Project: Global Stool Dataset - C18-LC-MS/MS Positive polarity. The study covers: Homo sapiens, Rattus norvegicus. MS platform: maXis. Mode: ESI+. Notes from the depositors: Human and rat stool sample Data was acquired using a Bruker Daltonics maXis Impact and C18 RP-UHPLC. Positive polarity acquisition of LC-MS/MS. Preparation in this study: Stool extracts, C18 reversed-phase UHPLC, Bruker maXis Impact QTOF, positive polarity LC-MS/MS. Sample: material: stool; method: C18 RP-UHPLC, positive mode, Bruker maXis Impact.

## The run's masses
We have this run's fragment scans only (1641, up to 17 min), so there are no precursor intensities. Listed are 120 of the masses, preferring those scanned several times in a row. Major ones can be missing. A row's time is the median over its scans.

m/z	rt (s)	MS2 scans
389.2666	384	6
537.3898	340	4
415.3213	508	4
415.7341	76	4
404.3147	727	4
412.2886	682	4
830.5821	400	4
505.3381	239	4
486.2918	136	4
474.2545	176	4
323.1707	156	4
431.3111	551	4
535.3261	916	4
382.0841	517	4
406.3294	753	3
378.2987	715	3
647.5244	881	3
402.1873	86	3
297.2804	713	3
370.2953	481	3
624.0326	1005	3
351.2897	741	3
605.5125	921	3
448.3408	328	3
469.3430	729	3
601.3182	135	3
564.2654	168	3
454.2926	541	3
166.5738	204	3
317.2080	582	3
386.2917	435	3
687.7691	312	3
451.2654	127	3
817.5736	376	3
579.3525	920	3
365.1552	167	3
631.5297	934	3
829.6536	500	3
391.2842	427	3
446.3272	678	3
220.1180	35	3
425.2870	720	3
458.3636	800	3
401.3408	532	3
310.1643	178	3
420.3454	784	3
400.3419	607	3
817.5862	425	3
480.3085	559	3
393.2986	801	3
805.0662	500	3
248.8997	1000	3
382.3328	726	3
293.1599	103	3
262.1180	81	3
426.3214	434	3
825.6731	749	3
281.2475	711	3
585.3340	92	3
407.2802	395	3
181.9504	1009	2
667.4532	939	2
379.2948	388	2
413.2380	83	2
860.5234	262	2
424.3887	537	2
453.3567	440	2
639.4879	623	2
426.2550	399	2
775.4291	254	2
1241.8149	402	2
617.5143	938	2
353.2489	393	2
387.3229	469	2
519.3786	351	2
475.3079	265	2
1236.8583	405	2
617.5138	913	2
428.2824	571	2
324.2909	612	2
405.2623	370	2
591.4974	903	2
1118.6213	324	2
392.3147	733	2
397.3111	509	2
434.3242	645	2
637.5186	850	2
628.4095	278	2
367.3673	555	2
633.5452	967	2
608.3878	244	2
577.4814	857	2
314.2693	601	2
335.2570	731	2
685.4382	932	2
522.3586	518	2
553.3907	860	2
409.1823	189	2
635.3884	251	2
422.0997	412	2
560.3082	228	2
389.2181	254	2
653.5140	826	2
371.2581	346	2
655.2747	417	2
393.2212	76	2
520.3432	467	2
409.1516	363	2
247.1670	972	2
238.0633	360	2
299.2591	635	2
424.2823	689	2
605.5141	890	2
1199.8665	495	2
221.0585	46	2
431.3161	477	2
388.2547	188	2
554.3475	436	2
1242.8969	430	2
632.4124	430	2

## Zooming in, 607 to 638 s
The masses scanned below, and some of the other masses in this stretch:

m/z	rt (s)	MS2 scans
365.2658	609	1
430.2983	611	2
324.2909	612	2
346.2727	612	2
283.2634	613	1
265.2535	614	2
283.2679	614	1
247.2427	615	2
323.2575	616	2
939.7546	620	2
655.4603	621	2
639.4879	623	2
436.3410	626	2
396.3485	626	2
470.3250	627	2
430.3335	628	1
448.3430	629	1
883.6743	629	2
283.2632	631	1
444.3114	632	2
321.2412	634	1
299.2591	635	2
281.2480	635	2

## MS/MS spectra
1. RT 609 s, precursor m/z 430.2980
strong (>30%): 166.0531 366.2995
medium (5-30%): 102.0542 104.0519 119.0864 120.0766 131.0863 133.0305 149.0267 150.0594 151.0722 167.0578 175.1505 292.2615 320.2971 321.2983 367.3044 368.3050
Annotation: Ion C23H44NO4S+, likely [M+H]+ of C23H43NO4S; structure open.
Peak assignments: 366.2995: C22H40NO3+; 320.2971: C21H38NO+; 292.2615: C19H34NO+; 175.1505: C10H23S+; 166.0531: C5H12NO3S+; 150.0594: C5H12NO2S+; 149.0267: C5H9O3S+; 133.0305: C5H9O2S+; 131.0863: C10H11+; 119.0864: C9H11+; 104.0519: C4H10NS+; 102.0542: C4H8NO2+

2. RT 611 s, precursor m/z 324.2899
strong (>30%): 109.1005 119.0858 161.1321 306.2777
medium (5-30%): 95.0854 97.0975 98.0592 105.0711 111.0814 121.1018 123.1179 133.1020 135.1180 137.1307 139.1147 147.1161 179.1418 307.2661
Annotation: A weak lead: NAE 18:2, C20H37NO2, [M+H]+.
Peak assignments: 306.2777: C20H36NO+; 179.1418: C12H19O+; 161.1321: C12H17+; 147.1161: C11H15+; 135.1180: C10H15+; 133.1020: C10H13+; 123.1179: C9H15+; 121.1018: C9H13+; 119.0858: C9H11+; 111.0814: C7H11O+; 109.1005: C8H13+; 105.0711: C8H9+; 98.0592: C5H8NO+; 95.0854: C7H11+

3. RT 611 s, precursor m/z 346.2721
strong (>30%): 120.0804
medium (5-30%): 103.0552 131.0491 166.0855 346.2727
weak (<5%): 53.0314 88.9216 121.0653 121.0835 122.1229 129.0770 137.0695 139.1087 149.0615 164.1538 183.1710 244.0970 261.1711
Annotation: Elutes with scan 2, and the two masses fit one molecule, C20H37NO2, as [M+H]+ there and [M+Na]+ here. Without that clue: Ion C22H36NO2+, likely [M+H]+ of C22H35NO2; structure open. Class: Carboxylic acids and derivatives.
Peak assignments: 346.2727: precursor; 166.0855: C9H12NO2+; 131.0491: C9H7O+; 120.0804: C8H10N+; 103.0552: C8H7+
Possible structures for C22H35NO2 [M+H]+ (probability): 11% CCCCCCCCCCC=CCNC(Cc1ccccc1)C(=O)O; 89% something else

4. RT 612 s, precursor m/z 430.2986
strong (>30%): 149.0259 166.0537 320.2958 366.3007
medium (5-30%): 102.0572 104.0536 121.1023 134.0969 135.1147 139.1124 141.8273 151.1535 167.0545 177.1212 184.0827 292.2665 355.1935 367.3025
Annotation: Ion C23H44NO4S+, likely [M+H]+ of C23H43NO4S; structure open. Class: Carboxylic acids and derivatives.
Peak assignments: 366.3007: C22H40NO3+; 320.2958: C21H38NO+; 166.0537: C5H12NO3S+; 149.0259: C5H9O3S+; 139.1124: C9H15O+; 134.0969: C9H12N+; 121.1023: C9H13+; 104.0536: C4H10NS+

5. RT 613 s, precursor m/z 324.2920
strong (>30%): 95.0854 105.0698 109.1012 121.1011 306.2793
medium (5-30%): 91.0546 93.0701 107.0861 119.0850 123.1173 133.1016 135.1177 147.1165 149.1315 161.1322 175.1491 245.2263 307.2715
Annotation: Ion formula probably C20H38NO2+.
Peak assignments: 306.2793: C20H36NO+; 245.2263: C18H29+; 175.1491: C13H19+; 161.1322: C12H17+; 149.1315: C11H17+; 147.1165: C11H15+; 135.1177: C10H15+; 133.1016: C10H13+; 123.1173: C9H15+; 121.1011: C9H13+; 119.0850: C9H11+; 109.1012: C8H13+; 107.0861: C8H11+; 105.0698: C8H9+; 95.0854: C7H11+; 93.0701: C7H9+; 91.0546: C7H7+

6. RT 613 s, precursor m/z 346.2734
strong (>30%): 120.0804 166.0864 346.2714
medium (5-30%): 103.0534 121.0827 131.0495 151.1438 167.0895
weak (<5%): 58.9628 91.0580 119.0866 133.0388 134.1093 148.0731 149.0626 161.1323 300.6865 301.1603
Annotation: Appears at about the same time as scan 2, and together they fit one molecule, C20H37NO2, as [M+H]+ there and [M+Na]+ here. Going by this scan only: Ion C22H36NO2+, likely [M+H]+ of C22H35NO2; structure open.
Peak assignments: 346.2714: precursor; 166.0864: C9H12NO2+; 131.0495: C9H7O+; 120.0804: C8H10N+; 119.0866: C9H11+; 103.0534: C8H7+
Possible structures for C22H35NO2 [M+H]+ (probability): 11% CCCCCCCCCCC=CCNC(Cc1ccccc1)C(=O)O; 89% something else

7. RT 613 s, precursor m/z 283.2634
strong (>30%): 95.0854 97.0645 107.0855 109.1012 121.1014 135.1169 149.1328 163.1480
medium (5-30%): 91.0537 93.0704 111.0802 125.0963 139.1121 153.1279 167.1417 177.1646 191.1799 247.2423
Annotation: Composition C18H35O2+; not identified further.
Peak assignments: 247.2423: C18H31+; 167.1417: C11H19O+; 153.1279: C10H17O+; 149.1328: C11H17+; 139.1121: C9H15O+; 135.1169: C10H15+; 125.0963: C8H13O+; 121.1014: C9H13+; 111.0802: C7H11O+; 109.1012: C8H13+; 107.0855: C8H11+; 97.0645: C6H9O+; 95.0854: C7H11+; 93.0704: C7H9+; 91.0537: C7H7+

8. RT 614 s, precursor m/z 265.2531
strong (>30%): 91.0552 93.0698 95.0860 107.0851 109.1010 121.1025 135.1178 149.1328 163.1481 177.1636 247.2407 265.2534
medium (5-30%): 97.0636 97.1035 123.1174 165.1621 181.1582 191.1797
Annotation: Ion formula probably C18H33O+.
Peak assignments: 265.2534: precursor; 247.2407: C18H31+; 191.1797: C14H23+; 181.1582: C12H21O+; 177.1636: C13H21+; 165.1621: C12H21+; 163.1481: C12H19+; 149.1328: C11H17+; 135.1178: C10H15+; 123.1174: C9H15+; 121.1025: C9H13+; 109.1010: C8H13+; 107.0851: C8H11+; 97.0636: C6H9O+; 95.0860: C7H11+; 93.0698: C7H9+; 91.0552: C7H7+

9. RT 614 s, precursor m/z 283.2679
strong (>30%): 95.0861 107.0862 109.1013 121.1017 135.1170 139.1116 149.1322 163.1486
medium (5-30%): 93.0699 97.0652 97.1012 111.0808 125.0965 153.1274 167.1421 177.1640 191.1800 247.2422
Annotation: No formula scored well. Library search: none.

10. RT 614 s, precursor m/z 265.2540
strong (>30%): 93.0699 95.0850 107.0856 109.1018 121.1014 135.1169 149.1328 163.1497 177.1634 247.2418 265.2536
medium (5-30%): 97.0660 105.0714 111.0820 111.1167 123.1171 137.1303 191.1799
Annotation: Composition C18H33O+; not identified further.
Peak assignments: 265.2536: precursor; 247.2418: C18H31+; 191.1799: C14H23+; 177.1634: C13H21+; 149.1328: C11H17+; 135.1169: C10H15+; 123.1171: C9H15+; 121.1014: C9H13+; 111.1167: C8H15+; 109.1018: C8H13+; 107.0856: C8H11+; 97.0660: C6H9O+; 95.0850: C7H11+; 93.0699: C7H9+

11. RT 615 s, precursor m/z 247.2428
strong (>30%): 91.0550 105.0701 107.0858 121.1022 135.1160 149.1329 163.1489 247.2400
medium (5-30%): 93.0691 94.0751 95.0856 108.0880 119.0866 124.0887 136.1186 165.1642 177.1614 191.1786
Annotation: Composition C18H31+; not identified further.
Peak assignments: 247.2400: precursor; 191.1786: C14H23+; 165.1642: C12H21+; 163.1489: C12H19+; 149.1329: C11H17+; 135.1160: C10H15+; 121.1022: C9H13+; 119.0866: C9H11+; 107.0858: C8H11+; 105.0701: C8H9+; 95.0856: C7H11+; 93.0691: C7H9+; 91.0550: C7H7+

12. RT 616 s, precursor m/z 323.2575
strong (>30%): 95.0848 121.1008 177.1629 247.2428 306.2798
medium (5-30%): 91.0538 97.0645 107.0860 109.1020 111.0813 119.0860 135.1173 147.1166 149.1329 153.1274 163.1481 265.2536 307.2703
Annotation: Ion formula probably C20H35O3+.
Peak assignments: 265.2536: C18H33O+; 247.2428: C18H31+; 177.1629: C13H21+; 163.1481: C12H19+; 153.1274: C10H17O+; 149.1329: C11H17+; 147.1166: C11H15+; 135.1173: C10H15+; 121.1008: C9H13+; 119.0860: C9H11+; 111.0813: C7H11O+; 109.1020: C8H13+; 107.0860: C8H11+; 97.0645: C6H9O+; 95.0848: C7H11+; 91.0538: C7H7+

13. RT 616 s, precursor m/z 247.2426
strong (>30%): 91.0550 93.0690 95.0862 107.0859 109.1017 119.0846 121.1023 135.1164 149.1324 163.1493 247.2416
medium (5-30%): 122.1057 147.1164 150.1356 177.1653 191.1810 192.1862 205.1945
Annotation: Composition C18H31+; not identified further.
Peak assignments: 247.2416: precursor; 205.1945: C15H25+; 163.1493: C12H19+; 149.1324: C11H17+; 147.1164: C11H15+; 135.1164: C10H15+; 121.1023: C9H13+; 119.0846: C9H11+; 109.1017: C8H13+; 107.0859: C8H11+; 95.0862: C7H11+; 93.0690: C7H9+; 91.0550: C7H7+

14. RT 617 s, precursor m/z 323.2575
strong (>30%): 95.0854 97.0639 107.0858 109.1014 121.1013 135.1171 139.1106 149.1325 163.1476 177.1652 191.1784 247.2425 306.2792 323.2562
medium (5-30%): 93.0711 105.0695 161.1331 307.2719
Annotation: Composition C20H35O3+; not identified further.
Peak assignments: 323.2562: precursor; 247.2425: C18H31+; 191.1784: C14H23+; 163.1476: C12H19+; 161.1331: C12H17+; 149.1325: C11H17+; 139.1106: C9H15O+; 135.1171: C10H15+; 121.1013: C9H13+; 109.1014: C8H13+; 107.0858: C8H11+; 105.0695: C8H9+; 97.0639: C6H9O+; 95.0854: C7H11+; 93.0711: C7H9+

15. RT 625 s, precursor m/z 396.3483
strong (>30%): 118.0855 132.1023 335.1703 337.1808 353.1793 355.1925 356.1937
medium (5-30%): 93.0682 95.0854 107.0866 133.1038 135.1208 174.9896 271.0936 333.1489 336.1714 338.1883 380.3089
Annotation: Composition C24H46NO3+; not identified further. A better scan would help confirm this. Some main peaks are unassigned, so the spectrum may be mixed.

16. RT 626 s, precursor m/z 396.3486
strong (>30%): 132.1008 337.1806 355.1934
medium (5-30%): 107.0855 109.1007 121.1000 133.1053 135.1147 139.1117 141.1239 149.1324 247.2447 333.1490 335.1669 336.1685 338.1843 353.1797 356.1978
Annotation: Ion formula probably C24H46NO3+. Some main peaks are unassigned, so the spectrum may be mixed.

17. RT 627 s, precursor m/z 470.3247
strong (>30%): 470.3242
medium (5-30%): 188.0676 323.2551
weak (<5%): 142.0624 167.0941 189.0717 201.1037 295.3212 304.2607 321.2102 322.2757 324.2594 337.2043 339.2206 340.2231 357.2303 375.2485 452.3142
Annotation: Ion C27H45NNaO4+, likely [M+Na]+ of C27H45NO4; structure open.
Peak assignments: 470.3242: precursor; 452.3142: C27H43NNaO3+; 340.2231: C20H31NNaO2+; 322.2757: C20H36NO2+; 188.0676: C9H11NNaO2+; 142.0624: C8H9NNa+

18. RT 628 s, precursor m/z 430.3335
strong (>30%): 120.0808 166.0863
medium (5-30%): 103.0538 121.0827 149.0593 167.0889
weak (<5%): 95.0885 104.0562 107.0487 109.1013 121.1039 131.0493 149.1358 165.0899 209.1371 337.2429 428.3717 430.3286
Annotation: A weak lead: FA 18:1 amide of phenylalanine, C27H43NO3, [M+H]+.
Peak assignments: 430.3286: precursor; 166.0863: C9H12NO2+; 149.0593: C9H9O2+; 120.0808: C8H10N+; 103.0538: C8H7+

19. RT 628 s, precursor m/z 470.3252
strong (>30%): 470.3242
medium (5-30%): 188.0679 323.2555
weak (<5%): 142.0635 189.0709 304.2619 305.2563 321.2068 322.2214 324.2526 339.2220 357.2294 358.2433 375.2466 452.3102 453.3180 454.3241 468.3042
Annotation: Ion C27H45NNaO4+, likely [M+Na]+ of C27H45NO4; structure open. Class: Carboxylic acids and derivatives.
Peak assignments: 470.3242: precursor; 452.3102: C27H43NNaO3+; 321.2068: C19H29O4+; 188.0679: C9H11NNaO2+

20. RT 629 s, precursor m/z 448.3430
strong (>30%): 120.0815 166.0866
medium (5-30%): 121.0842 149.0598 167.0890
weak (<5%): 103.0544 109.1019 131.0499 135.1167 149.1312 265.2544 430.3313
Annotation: Comes out with scan 17, and the two masses fit one molecule, C27H45NO4, as [M+Na]+ there and [M+H]+ here. So this ion is probably C27H46NO4+.
Peak assignments: 166.0866: C9H12NO2+; 149.0598: C9H9O2+; 120.0815: C8H10N+; 103.0544: C8H7+

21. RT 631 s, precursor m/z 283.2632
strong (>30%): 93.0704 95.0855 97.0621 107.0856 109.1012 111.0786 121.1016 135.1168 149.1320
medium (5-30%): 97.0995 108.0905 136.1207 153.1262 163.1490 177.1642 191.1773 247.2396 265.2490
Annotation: Ion formula probably C18H35O2+. This ion alone may not settle the call. Some main peaks are unassigned, so the spectrum may be mixed.

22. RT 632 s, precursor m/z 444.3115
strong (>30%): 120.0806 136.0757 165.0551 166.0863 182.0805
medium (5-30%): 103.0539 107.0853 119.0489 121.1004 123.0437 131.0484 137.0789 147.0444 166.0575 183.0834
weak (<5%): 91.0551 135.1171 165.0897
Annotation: Tentative: FA 18:2 amide of tyrosine (C27H41NO4, [M+H]+).
Peak assignments: 182.0805: C9H12NO3+; 165.0551: C9H9O3+; 147.0444: C9H7O2+; 136.0757: C8H10NO+; 123.0437: C7H7O2+; 121.1004: C9H13+; 119.0489: C8H7O+; 107.0853: C8H11+; 91.0551: C7H7+

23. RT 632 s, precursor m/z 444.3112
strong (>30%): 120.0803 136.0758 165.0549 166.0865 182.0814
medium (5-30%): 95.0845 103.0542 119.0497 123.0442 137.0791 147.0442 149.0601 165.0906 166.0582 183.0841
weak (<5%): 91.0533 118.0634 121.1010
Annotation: C27H41NO4, [M+H]+: FA 18:2 amide of tyrosine or an isomer (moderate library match).
Peak assignments: 182.0814: C9H12NO3+; 165.0549: C9H9O3+; 147.0442: C9H7O2+; 136.0758: C8H10NO+; 123.0442: C7H7O2+; 121.1010: C9H13+; 119.0497: C8H7O+; 95.0845: C7H11+; 91.0533: C7H7+

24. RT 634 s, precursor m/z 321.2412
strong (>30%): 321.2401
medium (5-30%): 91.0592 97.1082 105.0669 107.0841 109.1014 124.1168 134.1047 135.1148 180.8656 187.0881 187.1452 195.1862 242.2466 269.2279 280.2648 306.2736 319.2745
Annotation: Ion formula probably C20H33O3+. A better scan would help confirm this.

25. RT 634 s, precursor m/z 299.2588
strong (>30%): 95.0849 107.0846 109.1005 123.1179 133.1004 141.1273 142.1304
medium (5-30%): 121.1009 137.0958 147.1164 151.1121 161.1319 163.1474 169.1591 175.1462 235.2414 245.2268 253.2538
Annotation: Ion formula probably C18H35O3+. Class: Fatty Acyls.
Peak assignments: 253.2538: C17H33O+; 245.2268: C18H29+; 235.2414: C17H31+; 169.1591: C11H21O+; 163.1474: C12H19+; 161.1319: C12H17+; 151.1121: C10H15O+; 147.1164: C11H15+; 141.1273: C9H17O+; 137.0958: C9H13O+; 133.1004: C10H13+; 123.1179: C9H15+; 121.1009: C9H13+; 109.1005: C8H13+; 107.0846: C8H11+; 95.0849: C7H11+

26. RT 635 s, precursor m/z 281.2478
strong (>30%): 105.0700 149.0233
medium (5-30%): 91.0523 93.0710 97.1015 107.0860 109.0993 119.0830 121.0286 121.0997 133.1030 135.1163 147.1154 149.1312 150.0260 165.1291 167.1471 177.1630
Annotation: Ion formula probably C18H33O2+.

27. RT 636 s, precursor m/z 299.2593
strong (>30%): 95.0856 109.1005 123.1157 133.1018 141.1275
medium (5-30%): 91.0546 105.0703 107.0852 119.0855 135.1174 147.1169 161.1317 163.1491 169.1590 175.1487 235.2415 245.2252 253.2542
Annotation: Ion formula probably C18H35O3+.
Peak assignments: 253.2542: C17H33O+; 245.2252: C18H29+; 235.2415: C17H31+; 169.1590: C11H21O+; 163.1491: C12H19+; 161.1317: C12H17+; 147.1169: C11H15+; 141.1275: C9H17O+; 135.1174: C10H15+; 133.1018: C10H13+; 123.1157: C9H15+; 119.0855: C9H11+; 109.1005: C8H13+; 107.0852: C8H11+; 105.0703: C8H9+; 95.0856: C7H11+; 91.0546: C7H7+

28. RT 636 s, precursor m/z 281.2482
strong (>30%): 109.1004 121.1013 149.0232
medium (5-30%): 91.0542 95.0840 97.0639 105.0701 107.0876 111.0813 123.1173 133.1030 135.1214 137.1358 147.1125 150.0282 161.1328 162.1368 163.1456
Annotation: Ion formula probably C18H33O2+. Some main peaks are unassigned, so the spectrum may be mixed.

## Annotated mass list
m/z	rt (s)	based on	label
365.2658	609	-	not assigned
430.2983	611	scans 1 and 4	probably C23H43NO4S [M+H]+
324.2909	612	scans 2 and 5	tentatively NAE 18:2, C20H37NO2 [M+H]+
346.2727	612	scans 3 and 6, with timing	probably C22H35NO2 [M+H]+, though it may just be [M+Na]+ of the molecule that gives 324.2909 (tentatively NAE 18:2)
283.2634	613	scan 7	C18H35O2+
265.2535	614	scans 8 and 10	tentatively C18H33O+
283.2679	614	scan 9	not assigned
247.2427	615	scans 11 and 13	C18H31+
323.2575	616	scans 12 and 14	tentatively C20H35O3+
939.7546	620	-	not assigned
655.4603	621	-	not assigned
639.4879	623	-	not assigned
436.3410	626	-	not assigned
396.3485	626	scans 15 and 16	probably C24H46NO3+ (the spectrum may be mixed)
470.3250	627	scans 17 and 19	probably C27H45NO4 [M+Na]+
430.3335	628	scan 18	tentatively FA 18:1 amide of phenylalanine, C27H43NO3 [M+H]+
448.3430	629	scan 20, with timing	probably [M+H]+ of the molecule that gives 470.3250 (C27H45NO4)
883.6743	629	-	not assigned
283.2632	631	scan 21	tentatively C18H35O2+ (the spectrum may be mixed)
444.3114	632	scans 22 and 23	tentatively FA 18:2 amide of tyrosine or an isomer, C27H41NO4 [M+H]+
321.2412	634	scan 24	tentatively C20H33O3+
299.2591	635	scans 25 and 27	tentatively C18H35O3+
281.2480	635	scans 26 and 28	tentatively C18H33O2+

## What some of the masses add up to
- At 627 s, 2 masses probably come from one molecule, C27H45NO4: 470.3250 [M+Na]+ and 448.3430 [M+H]+.